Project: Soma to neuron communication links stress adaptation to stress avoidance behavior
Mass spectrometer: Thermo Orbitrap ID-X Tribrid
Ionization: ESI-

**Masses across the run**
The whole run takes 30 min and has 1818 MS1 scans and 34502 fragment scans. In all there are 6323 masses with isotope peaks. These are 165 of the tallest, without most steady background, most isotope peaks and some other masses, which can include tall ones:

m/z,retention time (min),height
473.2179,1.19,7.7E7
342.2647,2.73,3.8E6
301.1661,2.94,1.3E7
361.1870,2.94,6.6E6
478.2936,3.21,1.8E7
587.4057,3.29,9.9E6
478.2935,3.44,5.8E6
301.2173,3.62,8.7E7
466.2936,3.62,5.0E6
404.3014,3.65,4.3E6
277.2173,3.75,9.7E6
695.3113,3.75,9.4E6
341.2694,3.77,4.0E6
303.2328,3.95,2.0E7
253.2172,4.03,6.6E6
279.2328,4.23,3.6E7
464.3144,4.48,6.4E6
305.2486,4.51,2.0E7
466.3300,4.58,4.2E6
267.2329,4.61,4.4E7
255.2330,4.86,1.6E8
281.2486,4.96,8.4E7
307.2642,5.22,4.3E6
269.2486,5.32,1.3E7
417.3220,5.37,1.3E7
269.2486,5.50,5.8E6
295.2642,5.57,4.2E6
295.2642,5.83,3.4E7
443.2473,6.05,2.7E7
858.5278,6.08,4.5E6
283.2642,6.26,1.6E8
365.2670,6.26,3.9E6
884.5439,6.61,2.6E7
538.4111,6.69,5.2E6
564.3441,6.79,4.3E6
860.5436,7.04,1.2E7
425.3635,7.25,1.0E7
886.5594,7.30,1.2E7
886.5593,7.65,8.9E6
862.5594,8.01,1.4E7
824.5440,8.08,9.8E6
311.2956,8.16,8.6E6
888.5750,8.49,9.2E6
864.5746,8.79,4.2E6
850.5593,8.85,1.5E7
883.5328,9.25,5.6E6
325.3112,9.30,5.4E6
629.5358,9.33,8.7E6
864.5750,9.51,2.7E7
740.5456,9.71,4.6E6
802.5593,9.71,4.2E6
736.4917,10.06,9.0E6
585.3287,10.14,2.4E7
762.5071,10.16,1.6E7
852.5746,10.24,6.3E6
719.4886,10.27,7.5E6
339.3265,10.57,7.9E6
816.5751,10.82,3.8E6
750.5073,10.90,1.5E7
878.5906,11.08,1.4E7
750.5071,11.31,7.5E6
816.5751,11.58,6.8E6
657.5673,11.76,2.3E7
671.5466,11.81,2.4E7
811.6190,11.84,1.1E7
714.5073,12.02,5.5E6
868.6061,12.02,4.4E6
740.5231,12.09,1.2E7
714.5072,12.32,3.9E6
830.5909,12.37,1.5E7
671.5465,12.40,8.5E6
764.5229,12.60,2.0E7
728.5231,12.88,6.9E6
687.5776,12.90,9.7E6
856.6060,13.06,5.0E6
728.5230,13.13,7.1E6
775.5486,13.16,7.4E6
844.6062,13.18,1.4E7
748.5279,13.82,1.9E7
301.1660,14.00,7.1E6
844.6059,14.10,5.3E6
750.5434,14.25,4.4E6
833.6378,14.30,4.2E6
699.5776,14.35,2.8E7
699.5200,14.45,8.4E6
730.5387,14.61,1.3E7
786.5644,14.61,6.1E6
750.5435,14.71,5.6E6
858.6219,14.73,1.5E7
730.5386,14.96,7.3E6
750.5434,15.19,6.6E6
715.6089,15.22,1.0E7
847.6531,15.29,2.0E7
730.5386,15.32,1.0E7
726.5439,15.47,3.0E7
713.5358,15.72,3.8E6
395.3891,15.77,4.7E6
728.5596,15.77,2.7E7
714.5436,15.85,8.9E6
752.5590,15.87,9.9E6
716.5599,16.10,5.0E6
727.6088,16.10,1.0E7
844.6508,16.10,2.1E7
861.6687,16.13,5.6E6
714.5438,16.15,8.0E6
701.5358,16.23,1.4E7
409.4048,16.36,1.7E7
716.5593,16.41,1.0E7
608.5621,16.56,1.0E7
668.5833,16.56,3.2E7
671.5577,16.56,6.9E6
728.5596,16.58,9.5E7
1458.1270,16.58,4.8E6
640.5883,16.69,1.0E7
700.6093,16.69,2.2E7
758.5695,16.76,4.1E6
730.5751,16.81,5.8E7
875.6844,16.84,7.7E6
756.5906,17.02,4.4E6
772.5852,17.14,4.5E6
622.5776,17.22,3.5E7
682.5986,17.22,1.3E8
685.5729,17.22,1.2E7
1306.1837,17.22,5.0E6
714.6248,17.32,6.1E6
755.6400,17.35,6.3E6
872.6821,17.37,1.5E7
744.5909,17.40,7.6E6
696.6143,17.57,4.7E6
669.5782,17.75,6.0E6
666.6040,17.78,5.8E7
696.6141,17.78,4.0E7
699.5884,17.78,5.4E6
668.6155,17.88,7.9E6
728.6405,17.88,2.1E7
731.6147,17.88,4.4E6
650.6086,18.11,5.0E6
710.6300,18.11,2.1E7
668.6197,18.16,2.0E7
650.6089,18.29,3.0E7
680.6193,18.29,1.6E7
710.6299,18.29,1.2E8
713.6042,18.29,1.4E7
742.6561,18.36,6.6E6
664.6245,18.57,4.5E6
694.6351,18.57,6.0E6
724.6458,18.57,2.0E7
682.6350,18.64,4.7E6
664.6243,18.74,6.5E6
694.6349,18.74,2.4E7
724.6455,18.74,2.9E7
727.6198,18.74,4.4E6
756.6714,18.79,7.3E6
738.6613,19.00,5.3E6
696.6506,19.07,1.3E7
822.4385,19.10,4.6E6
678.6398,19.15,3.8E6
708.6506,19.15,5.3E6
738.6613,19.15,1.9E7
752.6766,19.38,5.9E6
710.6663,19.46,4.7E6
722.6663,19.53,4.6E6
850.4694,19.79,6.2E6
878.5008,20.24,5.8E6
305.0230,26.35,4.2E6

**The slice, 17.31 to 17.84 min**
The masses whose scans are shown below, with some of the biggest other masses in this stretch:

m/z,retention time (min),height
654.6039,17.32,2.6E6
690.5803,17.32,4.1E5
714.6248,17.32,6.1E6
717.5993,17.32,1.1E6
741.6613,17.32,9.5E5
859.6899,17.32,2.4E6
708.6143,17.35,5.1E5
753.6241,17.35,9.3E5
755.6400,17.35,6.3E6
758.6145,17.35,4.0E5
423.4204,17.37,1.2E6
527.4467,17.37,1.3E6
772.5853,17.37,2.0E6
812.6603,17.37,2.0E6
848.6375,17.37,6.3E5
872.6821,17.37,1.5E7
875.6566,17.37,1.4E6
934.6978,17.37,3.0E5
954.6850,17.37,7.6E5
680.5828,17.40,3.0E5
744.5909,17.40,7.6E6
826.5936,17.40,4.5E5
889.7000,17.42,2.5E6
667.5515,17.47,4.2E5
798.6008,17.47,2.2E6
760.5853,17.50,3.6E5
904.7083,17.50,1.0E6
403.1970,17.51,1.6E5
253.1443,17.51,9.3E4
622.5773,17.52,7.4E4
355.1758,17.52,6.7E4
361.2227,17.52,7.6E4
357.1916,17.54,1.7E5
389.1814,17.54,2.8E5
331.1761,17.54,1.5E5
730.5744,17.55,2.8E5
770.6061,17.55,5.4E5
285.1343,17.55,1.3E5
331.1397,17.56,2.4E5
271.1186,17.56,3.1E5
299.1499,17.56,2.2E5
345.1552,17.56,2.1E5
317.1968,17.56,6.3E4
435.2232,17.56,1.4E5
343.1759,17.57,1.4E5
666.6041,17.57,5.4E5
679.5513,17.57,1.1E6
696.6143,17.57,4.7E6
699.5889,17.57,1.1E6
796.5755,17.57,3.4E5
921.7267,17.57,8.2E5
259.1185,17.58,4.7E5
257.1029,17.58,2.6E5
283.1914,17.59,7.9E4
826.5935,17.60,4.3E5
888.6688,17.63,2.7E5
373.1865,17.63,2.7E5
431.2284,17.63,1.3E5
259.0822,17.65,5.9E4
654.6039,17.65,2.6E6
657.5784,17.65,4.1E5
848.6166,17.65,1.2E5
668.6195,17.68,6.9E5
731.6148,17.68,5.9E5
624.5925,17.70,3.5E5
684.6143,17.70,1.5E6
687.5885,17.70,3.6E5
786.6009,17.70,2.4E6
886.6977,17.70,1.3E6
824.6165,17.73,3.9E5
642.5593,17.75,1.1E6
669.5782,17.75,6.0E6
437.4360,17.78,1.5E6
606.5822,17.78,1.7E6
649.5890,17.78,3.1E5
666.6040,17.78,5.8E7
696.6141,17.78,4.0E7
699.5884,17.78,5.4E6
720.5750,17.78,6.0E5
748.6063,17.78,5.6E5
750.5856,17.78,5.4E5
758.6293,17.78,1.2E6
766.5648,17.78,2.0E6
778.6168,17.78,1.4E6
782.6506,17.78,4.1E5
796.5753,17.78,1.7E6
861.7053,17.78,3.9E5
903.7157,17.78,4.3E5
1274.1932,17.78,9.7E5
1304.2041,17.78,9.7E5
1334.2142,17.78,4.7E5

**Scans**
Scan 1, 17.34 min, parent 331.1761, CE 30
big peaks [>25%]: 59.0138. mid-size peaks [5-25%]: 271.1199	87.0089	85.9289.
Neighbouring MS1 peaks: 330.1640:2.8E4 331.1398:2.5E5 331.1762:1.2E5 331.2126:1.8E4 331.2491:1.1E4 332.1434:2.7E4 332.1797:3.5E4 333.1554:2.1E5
Composition C16H27O7-; not identified further.
Fragment ions:
87.0089 = C3H3O3-
59.0138 = C2H3O2-

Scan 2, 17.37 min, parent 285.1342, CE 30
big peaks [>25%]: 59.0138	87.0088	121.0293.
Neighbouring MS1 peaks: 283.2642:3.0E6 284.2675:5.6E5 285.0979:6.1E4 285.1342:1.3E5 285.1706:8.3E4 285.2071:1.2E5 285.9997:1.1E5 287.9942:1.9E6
Composition C14H21O6-; not identified further.
Fragment ions:
121.0293 = C7H5O2-
87.0088 = C3H3O3-
59.0138 = C2H3O2-

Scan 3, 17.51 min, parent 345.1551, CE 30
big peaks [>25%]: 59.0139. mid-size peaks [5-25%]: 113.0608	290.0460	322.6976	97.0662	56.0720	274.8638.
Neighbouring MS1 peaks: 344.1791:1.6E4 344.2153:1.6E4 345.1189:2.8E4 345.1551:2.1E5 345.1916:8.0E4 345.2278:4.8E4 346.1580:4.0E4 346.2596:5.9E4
Tentative composition C16H25O8-.
Fragment ions:
113.0608 = C6H9O2-
97.0662 = C6H9O-
59.0139 = C2H3O2-

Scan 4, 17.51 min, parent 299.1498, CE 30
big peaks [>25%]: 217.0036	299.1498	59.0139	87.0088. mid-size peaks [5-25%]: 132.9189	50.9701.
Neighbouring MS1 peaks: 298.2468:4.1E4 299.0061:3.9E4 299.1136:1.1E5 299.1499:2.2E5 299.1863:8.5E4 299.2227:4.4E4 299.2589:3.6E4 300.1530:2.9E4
Composition C15H23O6-; not identified further. This ion alone may not settle the call. The spectrum may be mixed.

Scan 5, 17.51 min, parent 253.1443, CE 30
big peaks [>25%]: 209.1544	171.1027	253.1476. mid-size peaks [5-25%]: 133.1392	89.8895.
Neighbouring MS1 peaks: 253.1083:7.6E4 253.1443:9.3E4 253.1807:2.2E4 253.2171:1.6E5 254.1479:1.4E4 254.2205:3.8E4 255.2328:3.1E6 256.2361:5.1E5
Ion C14H21O4-, likely [M-H]- of C14H22O4; structure open. The spectrum may be mixed.
Fragment ions:
209.1544 = C13H21O2-
171.1027 = C9H15O3-
Candidates for C14H22O4 [M-H]-, with the chance of each:
C=C1C(=O)OC(CCCCCCCC)C1C(=O)O: 26%
4-methyl-2-octyl-5-oxo-2H-furan-3-carboxylic acid, CCCCCCCCC1OC(=O)C(C)=C1C(=O)O: 6%
not listed: 68%

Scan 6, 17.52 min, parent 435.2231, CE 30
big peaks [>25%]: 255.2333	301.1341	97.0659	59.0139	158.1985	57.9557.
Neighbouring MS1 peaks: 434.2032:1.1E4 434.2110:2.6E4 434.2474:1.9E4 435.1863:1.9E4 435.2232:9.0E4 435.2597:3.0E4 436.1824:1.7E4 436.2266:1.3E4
Tentative composition C20H35O10-. This scan alone may not settle the call.
Fragment ions:
255.2333 = C16H31O2-
97.0659 = C6H9O-
59.0139 = C2H3O2-

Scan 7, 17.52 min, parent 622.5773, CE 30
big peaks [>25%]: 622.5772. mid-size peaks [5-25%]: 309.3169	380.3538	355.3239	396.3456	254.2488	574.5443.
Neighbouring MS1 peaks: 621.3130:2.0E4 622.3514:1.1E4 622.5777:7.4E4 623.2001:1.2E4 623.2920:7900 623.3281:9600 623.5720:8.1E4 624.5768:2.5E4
Tentatively the lipid Cer 39:1;O3 (C39H77NO4, [M-H]-).
Fragment ions:
622.5772 = C39H76NO4- (precursor)
380.3538 = C24H46NO2-
309.3169 = C21H41O-
254.2488 = C16H32NO-

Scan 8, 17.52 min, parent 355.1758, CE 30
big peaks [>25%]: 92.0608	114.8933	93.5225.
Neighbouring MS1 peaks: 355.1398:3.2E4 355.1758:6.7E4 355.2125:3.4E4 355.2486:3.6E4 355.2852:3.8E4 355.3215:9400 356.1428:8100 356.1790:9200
Tentative composition C18H27O7-. This scan alone may not settle the call. Much of the strong signal is not assigned to this ion. The spectrum may be mixed.

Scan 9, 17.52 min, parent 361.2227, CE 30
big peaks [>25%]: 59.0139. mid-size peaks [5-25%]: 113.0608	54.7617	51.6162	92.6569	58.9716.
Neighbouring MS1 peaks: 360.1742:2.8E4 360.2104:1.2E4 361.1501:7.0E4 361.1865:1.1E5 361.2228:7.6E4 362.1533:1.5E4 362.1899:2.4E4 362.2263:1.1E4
Composition C18H33O7-; not identified further. The spectrum may be mixed.
Fragment ions:
113.0608 = C6H9O2-
59.0139 = C2H3O2-

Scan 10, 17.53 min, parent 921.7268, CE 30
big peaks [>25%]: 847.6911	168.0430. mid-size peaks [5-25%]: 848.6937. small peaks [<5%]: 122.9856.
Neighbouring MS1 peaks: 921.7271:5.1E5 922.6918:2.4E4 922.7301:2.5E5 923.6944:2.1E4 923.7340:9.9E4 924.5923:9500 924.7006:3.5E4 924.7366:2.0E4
Tentatively the lipid SM 43:0;O4 (C48H99N2O8P, [M+CH3COO]-).
Fragment ions:
847.6911 = C47H96N2O8P-
168.0430 = C4H11NO4P-

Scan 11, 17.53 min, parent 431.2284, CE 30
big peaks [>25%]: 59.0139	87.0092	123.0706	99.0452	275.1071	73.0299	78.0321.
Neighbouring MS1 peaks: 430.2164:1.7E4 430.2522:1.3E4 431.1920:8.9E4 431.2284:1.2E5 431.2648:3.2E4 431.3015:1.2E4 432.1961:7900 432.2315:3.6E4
Tentative composition C21H35O9-. The spectrum may be mixed.
Fragment ions:
99.0452 = C5H7O2-
87.0092 = C3H3O3-
73.0299 = C3H5O2-
59.0139 = C2H3O2-

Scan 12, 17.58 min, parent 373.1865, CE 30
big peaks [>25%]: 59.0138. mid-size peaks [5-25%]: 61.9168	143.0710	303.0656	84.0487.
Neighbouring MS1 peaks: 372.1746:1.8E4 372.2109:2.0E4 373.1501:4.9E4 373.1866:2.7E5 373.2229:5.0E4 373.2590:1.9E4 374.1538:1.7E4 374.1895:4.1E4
Composition C18H29O8-; not identified further.
Fragment ions:
143.0710 = C7H11O3-
59.0138 = C2H3O2-

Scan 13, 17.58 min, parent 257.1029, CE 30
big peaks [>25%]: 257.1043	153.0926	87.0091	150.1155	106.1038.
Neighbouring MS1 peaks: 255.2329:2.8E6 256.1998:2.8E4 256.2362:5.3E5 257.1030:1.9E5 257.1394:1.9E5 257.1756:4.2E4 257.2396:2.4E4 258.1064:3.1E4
Composition C12H17O6-; not identified further.
Fragment ions:
257.1043 = C12H17O6- (precursor)
153.0926 = C9H13O2-
87.0091 = C3H3O3-

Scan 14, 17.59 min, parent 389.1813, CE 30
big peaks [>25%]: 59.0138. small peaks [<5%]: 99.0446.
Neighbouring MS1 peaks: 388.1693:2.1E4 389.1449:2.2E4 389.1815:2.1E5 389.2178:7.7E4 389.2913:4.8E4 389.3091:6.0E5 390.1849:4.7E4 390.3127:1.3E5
Composition C18H29O9-; not identified further.
Fragment ions:
59.0138 = C2H3O2-

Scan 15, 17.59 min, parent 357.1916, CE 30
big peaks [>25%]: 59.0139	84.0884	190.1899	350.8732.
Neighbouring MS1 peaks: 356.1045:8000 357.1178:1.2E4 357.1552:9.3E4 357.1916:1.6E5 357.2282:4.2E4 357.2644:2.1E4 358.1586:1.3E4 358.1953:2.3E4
Composition C18H29O7-; not identified further.
Fragment ions:
59.0139 = C2H3O2-

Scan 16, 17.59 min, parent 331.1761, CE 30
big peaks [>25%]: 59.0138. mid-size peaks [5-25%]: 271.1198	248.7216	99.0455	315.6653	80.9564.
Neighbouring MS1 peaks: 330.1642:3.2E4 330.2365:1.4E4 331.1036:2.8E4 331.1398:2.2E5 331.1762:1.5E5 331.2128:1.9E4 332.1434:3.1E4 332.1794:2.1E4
Composition C16H27O7-; not identified further.
Fragment ions:
99.0455 = C5H7O2-
59.0138 = C2H3O2-

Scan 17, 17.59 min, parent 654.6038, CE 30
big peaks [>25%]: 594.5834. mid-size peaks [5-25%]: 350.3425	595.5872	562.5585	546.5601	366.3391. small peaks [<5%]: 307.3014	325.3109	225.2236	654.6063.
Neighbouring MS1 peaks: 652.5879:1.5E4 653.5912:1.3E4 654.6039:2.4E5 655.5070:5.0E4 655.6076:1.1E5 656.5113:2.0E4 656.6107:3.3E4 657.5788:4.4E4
Composition C40H80NO5-; not identified further.
Fragment ions:
654.6063 = C40H80NO5- (precursor)
594.5834 = C38H76NO3-
562.5585 = C37H72NO2-
350.3425 = C23H44NO-
307.3014 = C21H39O-

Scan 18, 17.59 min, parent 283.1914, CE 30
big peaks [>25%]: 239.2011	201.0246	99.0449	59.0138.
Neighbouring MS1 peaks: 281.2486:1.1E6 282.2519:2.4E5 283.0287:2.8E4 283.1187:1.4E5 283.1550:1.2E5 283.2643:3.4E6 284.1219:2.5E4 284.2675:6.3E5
Composition C16H27O4-; not identified further.
Fragment ions:
239.2011 = C15H27O2-
99.0449 = C5H7O2-
59.0138 = C2H3O2-

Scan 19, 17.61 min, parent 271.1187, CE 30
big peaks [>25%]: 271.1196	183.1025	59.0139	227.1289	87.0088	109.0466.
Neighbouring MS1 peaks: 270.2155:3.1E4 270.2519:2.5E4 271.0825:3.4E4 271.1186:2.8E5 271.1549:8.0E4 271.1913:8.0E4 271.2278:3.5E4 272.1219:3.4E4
Composition C13H19O6-; not identified further.
Fragment ions:
271.1196 = C13H19O6- (precursor)
227.1289 = C12H19O4-
183.1025 = C10H15O3-
87.0088 = C3H3O3-
59.0139 = C2H3O2-

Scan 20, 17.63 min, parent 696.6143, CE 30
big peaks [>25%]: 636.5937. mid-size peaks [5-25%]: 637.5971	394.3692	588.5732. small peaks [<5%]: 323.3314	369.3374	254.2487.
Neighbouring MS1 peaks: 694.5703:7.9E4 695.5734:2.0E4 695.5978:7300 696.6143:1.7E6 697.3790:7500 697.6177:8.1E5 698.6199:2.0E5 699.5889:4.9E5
Composition C42H82NO6-; not identified further.
Fragment ions:
636.5937 = C40H78NO4-
588.5732 = C39H74NO2-
394.3692 = C25H48NO2-

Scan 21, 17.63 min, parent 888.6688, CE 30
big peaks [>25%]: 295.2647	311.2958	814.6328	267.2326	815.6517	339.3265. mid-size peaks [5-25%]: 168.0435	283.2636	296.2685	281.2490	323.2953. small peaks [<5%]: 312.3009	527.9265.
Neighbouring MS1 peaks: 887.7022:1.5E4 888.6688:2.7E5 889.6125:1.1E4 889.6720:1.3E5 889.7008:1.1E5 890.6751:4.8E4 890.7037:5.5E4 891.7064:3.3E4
phosphatidylcholine; PC 19:1_20:0; C47H92NO8P; [M+CH3COO]-. Double-bond positions are not determined.
Fragment ions:
815.6517 = C47H92O8P-
814.6328 = C46H89NO8P-
339.3265 = C22H43O2-
323.2953 = C21H39O2-
311.2958 = C20H39O2-
295.2647 = C19H35O2-
283.2636 = C18H35O2-
281.2490 = C18H33O2-
267.2326 = C17H31O2-
168.0435 = C4H11NO4P-

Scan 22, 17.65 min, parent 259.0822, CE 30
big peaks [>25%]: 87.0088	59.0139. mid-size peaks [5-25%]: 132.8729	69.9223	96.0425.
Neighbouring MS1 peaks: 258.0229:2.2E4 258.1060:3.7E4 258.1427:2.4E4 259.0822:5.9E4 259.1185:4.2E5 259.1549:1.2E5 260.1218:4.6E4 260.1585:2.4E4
Composition C11H15O7-; not identified further.
Fragment ions:
87.0088 = C3H3O3-
59.0139 = C2H3O2-

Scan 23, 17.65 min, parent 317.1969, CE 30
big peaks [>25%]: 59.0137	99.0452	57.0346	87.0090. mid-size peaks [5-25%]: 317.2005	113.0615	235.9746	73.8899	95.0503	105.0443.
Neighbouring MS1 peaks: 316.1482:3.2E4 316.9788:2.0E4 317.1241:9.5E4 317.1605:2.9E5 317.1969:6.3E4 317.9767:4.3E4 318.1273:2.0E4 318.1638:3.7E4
Composition C16H29O6-; not identified further.
Fragment ions:
317.2005 = C16H29O6- (precursor)
113.0615 = C6H9O2-
99.0452 = C5H7O2-
95.0503 = C6H7O-
87.0090 = C3H3O3-
59.0137 = C2H3O2-
57.0346 = C3H5O-

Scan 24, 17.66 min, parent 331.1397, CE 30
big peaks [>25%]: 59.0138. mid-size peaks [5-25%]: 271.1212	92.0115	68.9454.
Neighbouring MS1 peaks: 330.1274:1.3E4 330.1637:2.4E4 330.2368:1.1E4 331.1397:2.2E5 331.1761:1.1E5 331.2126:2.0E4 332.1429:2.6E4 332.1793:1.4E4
Composition C15H23O8-; not identified further.
Fragment ions:
59.0138 = C2H3O2-

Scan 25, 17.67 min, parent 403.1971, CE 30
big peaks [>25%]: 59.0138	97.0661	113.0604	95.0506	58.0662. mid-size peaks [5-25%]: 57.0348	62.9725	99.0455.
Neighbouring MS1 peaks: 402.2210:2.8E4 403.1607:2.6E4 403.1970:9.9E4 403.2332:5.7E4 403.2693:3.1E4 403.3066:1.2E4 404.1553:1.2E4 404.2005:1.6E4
Composition C19H31O9-; not identified further.
Fragment ions:
113.0604 = C6H9O2-
99.0455 = C5H7O2-
97.0661 = C6H9O-
95.0506 = C6H7O-
59.0138 = C2H3O2-
57.0348 = C3H5O-

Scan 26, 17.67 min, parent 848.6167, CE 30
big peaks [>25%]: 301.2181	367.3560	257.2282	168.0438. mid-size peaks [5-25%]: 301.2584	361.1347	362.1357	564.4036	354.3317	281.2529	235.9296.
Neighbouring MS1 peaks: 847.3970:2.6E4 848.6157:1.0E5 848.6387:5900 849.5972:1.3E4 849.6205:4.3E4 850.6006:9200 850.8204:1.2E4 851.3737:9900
Ion C49H87NO8P-, likely [M-H]- of C49H88NO8P; structure open. Class: Glycerophospholipids.
Fragment ions:
564.4036 = C29H59NO7P-
301.2181 = C20H29O2-
257.2282 = C19H29-
168.0438 = C4H11NO4P-

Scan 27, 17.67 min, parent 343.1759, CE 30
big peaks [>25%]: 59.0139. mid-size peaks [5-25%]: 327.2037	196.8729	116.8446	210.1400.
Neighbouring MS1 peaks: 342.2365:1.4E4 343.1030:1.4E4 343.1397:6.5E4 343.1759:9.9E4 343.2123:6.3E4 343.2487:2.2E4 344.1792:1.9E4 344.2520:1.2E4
Composition C17H27O7-; not identified further.
Fragment ions:
59.0139 = C2H3O2-

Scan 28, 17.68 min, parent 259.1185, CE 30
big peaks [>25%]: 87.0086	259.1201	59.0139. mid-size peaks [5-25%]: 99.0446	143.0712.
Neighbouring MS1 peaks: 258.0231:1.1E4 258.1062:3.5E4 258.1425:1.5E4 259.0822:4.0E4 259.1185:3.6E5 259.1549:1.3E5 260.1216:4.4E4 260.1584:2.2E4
Composition C12H19O6-; not identified further.
Fragment ions:
259.1201 = C12H19O6- (precursor)
143.0712 = C7H11O3-
99.0446 = C5H7O2-
87.0086 = C3H3O3-
59.0139 = C2H3O2-

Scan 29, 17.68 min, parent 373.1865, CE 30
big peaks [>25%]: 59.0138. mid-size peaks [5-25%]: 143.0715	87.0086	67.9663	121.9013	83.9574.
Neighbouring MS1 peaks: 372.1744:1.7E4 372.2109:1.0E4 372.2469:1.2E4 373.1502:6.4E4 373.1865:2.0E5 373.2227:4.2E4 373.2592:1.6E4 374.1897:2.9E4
Composition C18H29O8-; not identified further.
Fragment ions:
143.0715 = C7H11O3-
87.0086 = C3H3O3-
59.0138 = C2H3O2-

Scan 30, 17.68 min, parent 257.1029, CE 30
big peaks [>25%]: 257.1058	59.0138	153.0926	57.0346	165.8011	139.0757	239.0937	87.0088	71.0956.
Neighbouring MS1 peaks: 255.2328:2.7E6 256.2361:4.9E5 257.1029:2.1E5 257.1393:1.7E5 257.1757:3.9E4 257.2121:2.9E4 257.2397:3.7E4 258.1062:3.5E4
Composition C12H17O6-; not identified further.
Fragment ions:
257.1058 = C12H17O6- (precursor)
153.0926 = C9H13O2-
139.0757 = C8H11O2-
87.0088 = C3H3O3-
59.0138 = C2H3O2-
57.0346 = C3H5O-

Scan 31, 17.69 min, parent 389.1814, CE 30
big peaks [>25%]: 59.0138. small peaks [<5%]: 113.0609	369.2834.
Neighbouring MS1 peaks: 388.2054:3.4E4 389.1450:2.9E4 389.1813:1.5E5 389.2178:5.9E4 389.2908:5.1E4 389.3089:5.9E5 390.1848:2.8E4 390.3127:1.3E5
Composition C18H29O9-; not identified further.
Fragment ions:
59.0138 = C2H3O2-

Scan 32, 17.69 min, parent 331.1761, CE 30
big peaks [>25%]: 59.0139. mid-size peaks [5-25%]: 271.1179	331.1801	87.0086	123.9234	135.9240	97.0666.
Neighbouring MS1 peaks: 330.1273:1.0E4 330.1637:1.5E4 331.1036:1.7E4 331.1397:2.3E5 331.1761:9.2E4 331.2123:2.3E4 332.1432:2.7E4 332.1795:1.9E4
Composition C16H27O7-; not identified further.
Fragment ions:
331.1801 = C16H27O7- (precursor)
271.1179 = C13H19O6-
97.0666 = C6H9O-
87.0086 = C3H3O3-
59.0139 = C2H3O2-

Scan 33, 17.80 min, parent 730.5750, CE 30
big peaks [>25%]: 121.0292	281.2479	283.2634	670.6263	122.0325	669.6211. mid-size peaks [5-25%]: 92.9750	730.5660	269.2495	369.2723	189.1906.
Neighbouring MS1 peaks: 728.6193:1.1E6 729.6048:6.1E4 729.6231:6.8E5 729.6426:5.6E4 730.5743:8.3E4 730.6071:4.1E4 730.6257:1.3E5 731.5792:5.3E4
Probably PE O-36:1, C41H82NO7P, as [M-H]-. The spectrum may be mixed.
Fragment ions:
283.2634 = C18H35O2-
281.2479 = C18H33O2-
269.2495 = C17H33O2-
121.0292 = C7H5O2-
92.9750 = CH2O3P-

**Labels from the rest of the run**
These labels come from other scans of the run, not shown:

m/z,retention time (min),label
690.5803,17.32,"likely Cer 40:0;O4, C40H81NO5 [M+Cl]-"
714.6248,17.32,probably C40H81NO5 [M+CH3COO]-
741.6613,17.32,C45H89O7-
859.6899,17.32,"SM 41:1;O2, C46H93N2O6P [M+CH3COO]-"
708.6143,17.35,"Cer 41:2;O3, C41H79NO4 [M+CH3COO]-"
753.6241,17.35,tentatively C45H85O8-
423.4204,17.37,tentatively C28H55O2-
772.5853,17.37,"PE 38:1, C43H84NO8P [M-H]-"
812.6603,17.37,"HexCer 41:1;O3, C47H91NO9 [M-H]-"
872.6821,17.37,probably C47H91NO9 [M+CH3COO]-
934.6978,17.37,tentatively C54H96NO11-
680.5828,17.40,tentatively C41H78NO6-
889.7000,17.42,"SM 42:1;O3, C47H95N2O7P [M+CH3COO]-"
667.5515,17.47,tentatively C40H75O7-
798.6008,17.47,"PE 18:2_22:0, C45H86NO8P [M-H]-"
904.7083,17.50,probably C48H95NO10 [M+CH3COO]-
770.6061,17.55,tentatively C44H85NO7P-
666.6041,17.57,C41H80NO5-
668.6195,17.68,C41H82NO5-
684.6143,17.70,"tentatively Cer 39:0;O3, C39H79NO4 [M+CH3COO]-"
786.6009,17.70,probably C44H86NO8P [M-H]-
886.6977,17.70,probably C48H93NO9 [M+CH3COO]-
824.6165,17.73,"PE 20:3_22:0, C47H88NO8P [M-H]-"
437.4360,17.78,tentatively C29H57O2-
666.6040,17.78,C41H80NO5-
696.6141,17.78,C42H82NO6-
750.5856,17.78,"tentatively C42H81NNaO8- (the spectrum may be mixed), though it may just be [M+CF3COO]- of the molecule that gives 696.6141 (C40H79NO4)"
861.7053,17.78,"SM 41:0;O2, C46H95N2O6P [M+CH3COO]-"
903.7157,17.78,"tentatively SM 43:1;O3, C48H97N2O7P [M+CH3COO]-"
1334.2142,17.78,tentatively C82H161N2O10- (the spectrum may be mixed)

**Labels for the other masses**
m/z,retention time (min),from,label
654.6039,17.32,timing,probably [M-H]- of the molecule that gives 690.5803 (likely Cer 40:0;O4)
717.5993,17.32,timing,probably [M+NO3]- of the molecule that gives 690.5803 (likely Cer 40:0;O4)
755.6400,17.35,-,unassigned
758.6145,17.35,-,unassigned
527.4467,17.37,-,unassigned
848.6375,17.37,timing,probably [M+Cl]- of the molecule that gives 812.6603 (HexCer 41:1;O3)
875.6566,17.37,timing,probably [M+NO3]- of the molecule that gives 812.6603 (HexCer 41:1;O3)
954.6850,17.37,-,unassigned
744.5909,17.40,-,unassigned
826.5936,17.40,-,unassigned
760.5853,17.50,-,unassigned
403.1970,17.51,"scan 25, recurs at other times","C19H31O9- (perhaps background, or a peak's tail)"
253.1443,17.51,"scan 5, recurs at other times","probably C14H22O4 [M-H]- (the spectrum may be mixed) (perhaps background, or a peak's tail)"
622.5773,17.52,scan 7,"tentatively Cer 39:1;O3, C39H77NO4 [M-H]-"
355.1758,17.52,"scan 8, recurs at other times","tentatively C18H27O7- (the spectrum may be mixed) (perhaps background, or a peak's tail)"
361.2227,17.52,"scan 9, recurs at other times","C18H33O7- (the spectrum may be mixed) (perhaps background, or a peak's tail)"
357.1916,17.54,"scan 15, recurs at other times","C18H29O7- (perhaps background, or a peak's tail)"
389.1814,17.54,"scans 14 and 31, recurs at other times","C18H29O9- (perhaps background, or a peak's tail)"
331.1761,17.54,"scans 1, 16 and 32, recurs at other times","C16H27O7- (perhaps background, or a peak's tail)"
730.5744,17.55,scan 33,"likely PE O-36:1, C41H82NO7P [M-H]- (the spectrum may be mixed)"
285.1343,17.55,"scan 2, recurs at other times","C14H21O6- (perhaps background, or a peak's tail)"
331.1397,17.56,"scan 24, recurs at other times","C15H23O8- (perhaps background, or a peak's tail)"
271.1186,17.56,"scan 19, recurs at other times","C13H19O6- (perhaps background, or a peak's tail)"
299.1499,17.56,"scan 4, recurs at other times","probably C15H23O6- (the spectrum may be mixed) (perhaps background, or a peak's tail)"
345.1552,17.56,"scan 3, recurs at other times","tentatively C16H25O8- (perhaps background, or a peak's tail)"
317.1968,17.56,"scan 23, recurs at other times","C16H29O6- (perhaps background, or a peak's tail)"
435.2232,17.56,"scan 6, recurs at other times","tentatively C20H35O10- (perhaps background, or a peak's tail)"
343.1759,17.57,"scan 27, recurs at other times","C17H27O7- (perhaps background, or a peak's tail)"
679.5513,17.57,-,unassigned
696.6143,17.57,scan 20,C42H82NO6-
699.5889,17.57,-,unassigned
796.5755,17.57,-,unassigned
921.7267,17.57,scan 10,"tentatively SM 43:0;O4, C48H99N2O8P [M+CH3COO]-"
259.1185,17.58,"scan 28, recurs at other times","C12H19O6- (perhaps background, or a peak's tail)"
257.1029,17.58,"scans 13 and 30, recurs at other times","C12H17O6- (perhaps background, or a peak's tail)"
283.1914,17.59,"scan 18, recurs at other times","C16H27O4- (perhaps background, or a peak's tail)"
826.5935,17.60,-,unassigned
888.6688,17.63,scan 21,"PC 19:1_20:0, C47H92NO8P [M+CH3COO]-"
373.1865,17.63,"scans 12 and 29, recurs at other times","C18H29O8- (perhaps background, or a peak's tail)"
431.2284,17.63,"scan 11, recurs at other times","tentatively C21H35O9- (the spectrum may be mixed) (perhaps background, or a peak's tail)"
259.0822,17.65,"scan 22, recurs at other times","C11H15O7- (perhaps background, or a peak's tail)"
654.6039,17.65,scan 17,C40H80NO5-
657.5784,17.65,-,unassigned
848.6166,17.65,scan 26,probably C49H88NO8P [M-H]-
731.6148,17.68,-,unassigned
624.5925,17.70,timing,probably [M-H]- of the molecule that gives 684.6143 (tentatively Cer 39:0;O3)
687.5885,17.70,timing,probably [M+NO3]- of the molecule that gives 684.6143 (tentatively Cer 39:0;O3)
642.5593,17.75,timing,probably [M+Cl]- of the molecule that gives 666.6040 (C39H77NO3)
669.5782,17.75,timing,probably [M+NO3]- of the molecule that gives 666.6040 (C39H77NO3)
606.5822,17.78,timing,probably [M-H]- of the molecule that gives 666.6040 (C39H77NO3)
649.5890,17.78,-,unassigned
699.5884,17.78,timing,probably [M+NO3]- of the molecule that gives 696.6141 (C40H79NO4)
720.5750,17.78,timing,probably [M+CF3COO]- of the molecule that gives 666.6040 (C39H77NO3)
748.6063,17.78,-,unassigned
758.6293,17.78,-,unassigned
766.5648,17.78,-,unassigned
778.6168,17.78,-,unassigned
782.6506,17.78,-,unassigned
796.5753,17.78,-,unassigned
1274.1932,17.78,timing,probably [2M-H]- of the molecule that gives 696.6141 (C40H79NO4)
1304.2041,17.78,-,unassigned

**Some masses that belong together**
- At 17.32 min, 3 masses probably come from one molecule, likely Cer 40:0;O4 (C40H81NO5): 690.5803 [M+Cl]-, 654.6039 [M-H]- and 717.5993 [M+NO3]-.
- At 17.37 min, 3 masses probably come from one molecule, HexCer 41:1;O3 (C47H91NO9): 812.6603 [M-H]-, 848.6375 [M+Cl]- and 875.6566 [M+NO3]-.
- At 17.70 min, 3 masses probably come from one molecule, tentatively Cer 39:0;O3 (C39H79NO4): 684.6143 [M+CH3COO]-, 624.5925 [M-H]- and 687.5885 [M+NO3]-.
- At 17.78 min, 5 masses probably come from one molecule, C39H77NO3: 666.6040 [M+CH3COO]-, 606.5822 [M-H]-, 642.5593 [M+Cl]-, 669.5782 [M+NO3]- and 720.5750 [M+CF3COO]-.
- At 17.78 min, 3 masses probably come from one molecule, C40H79NO4: 696.6141 [M+CH3COO]-, 699.5884 [M+NO3]- and 1274.1932 [2M-H]-.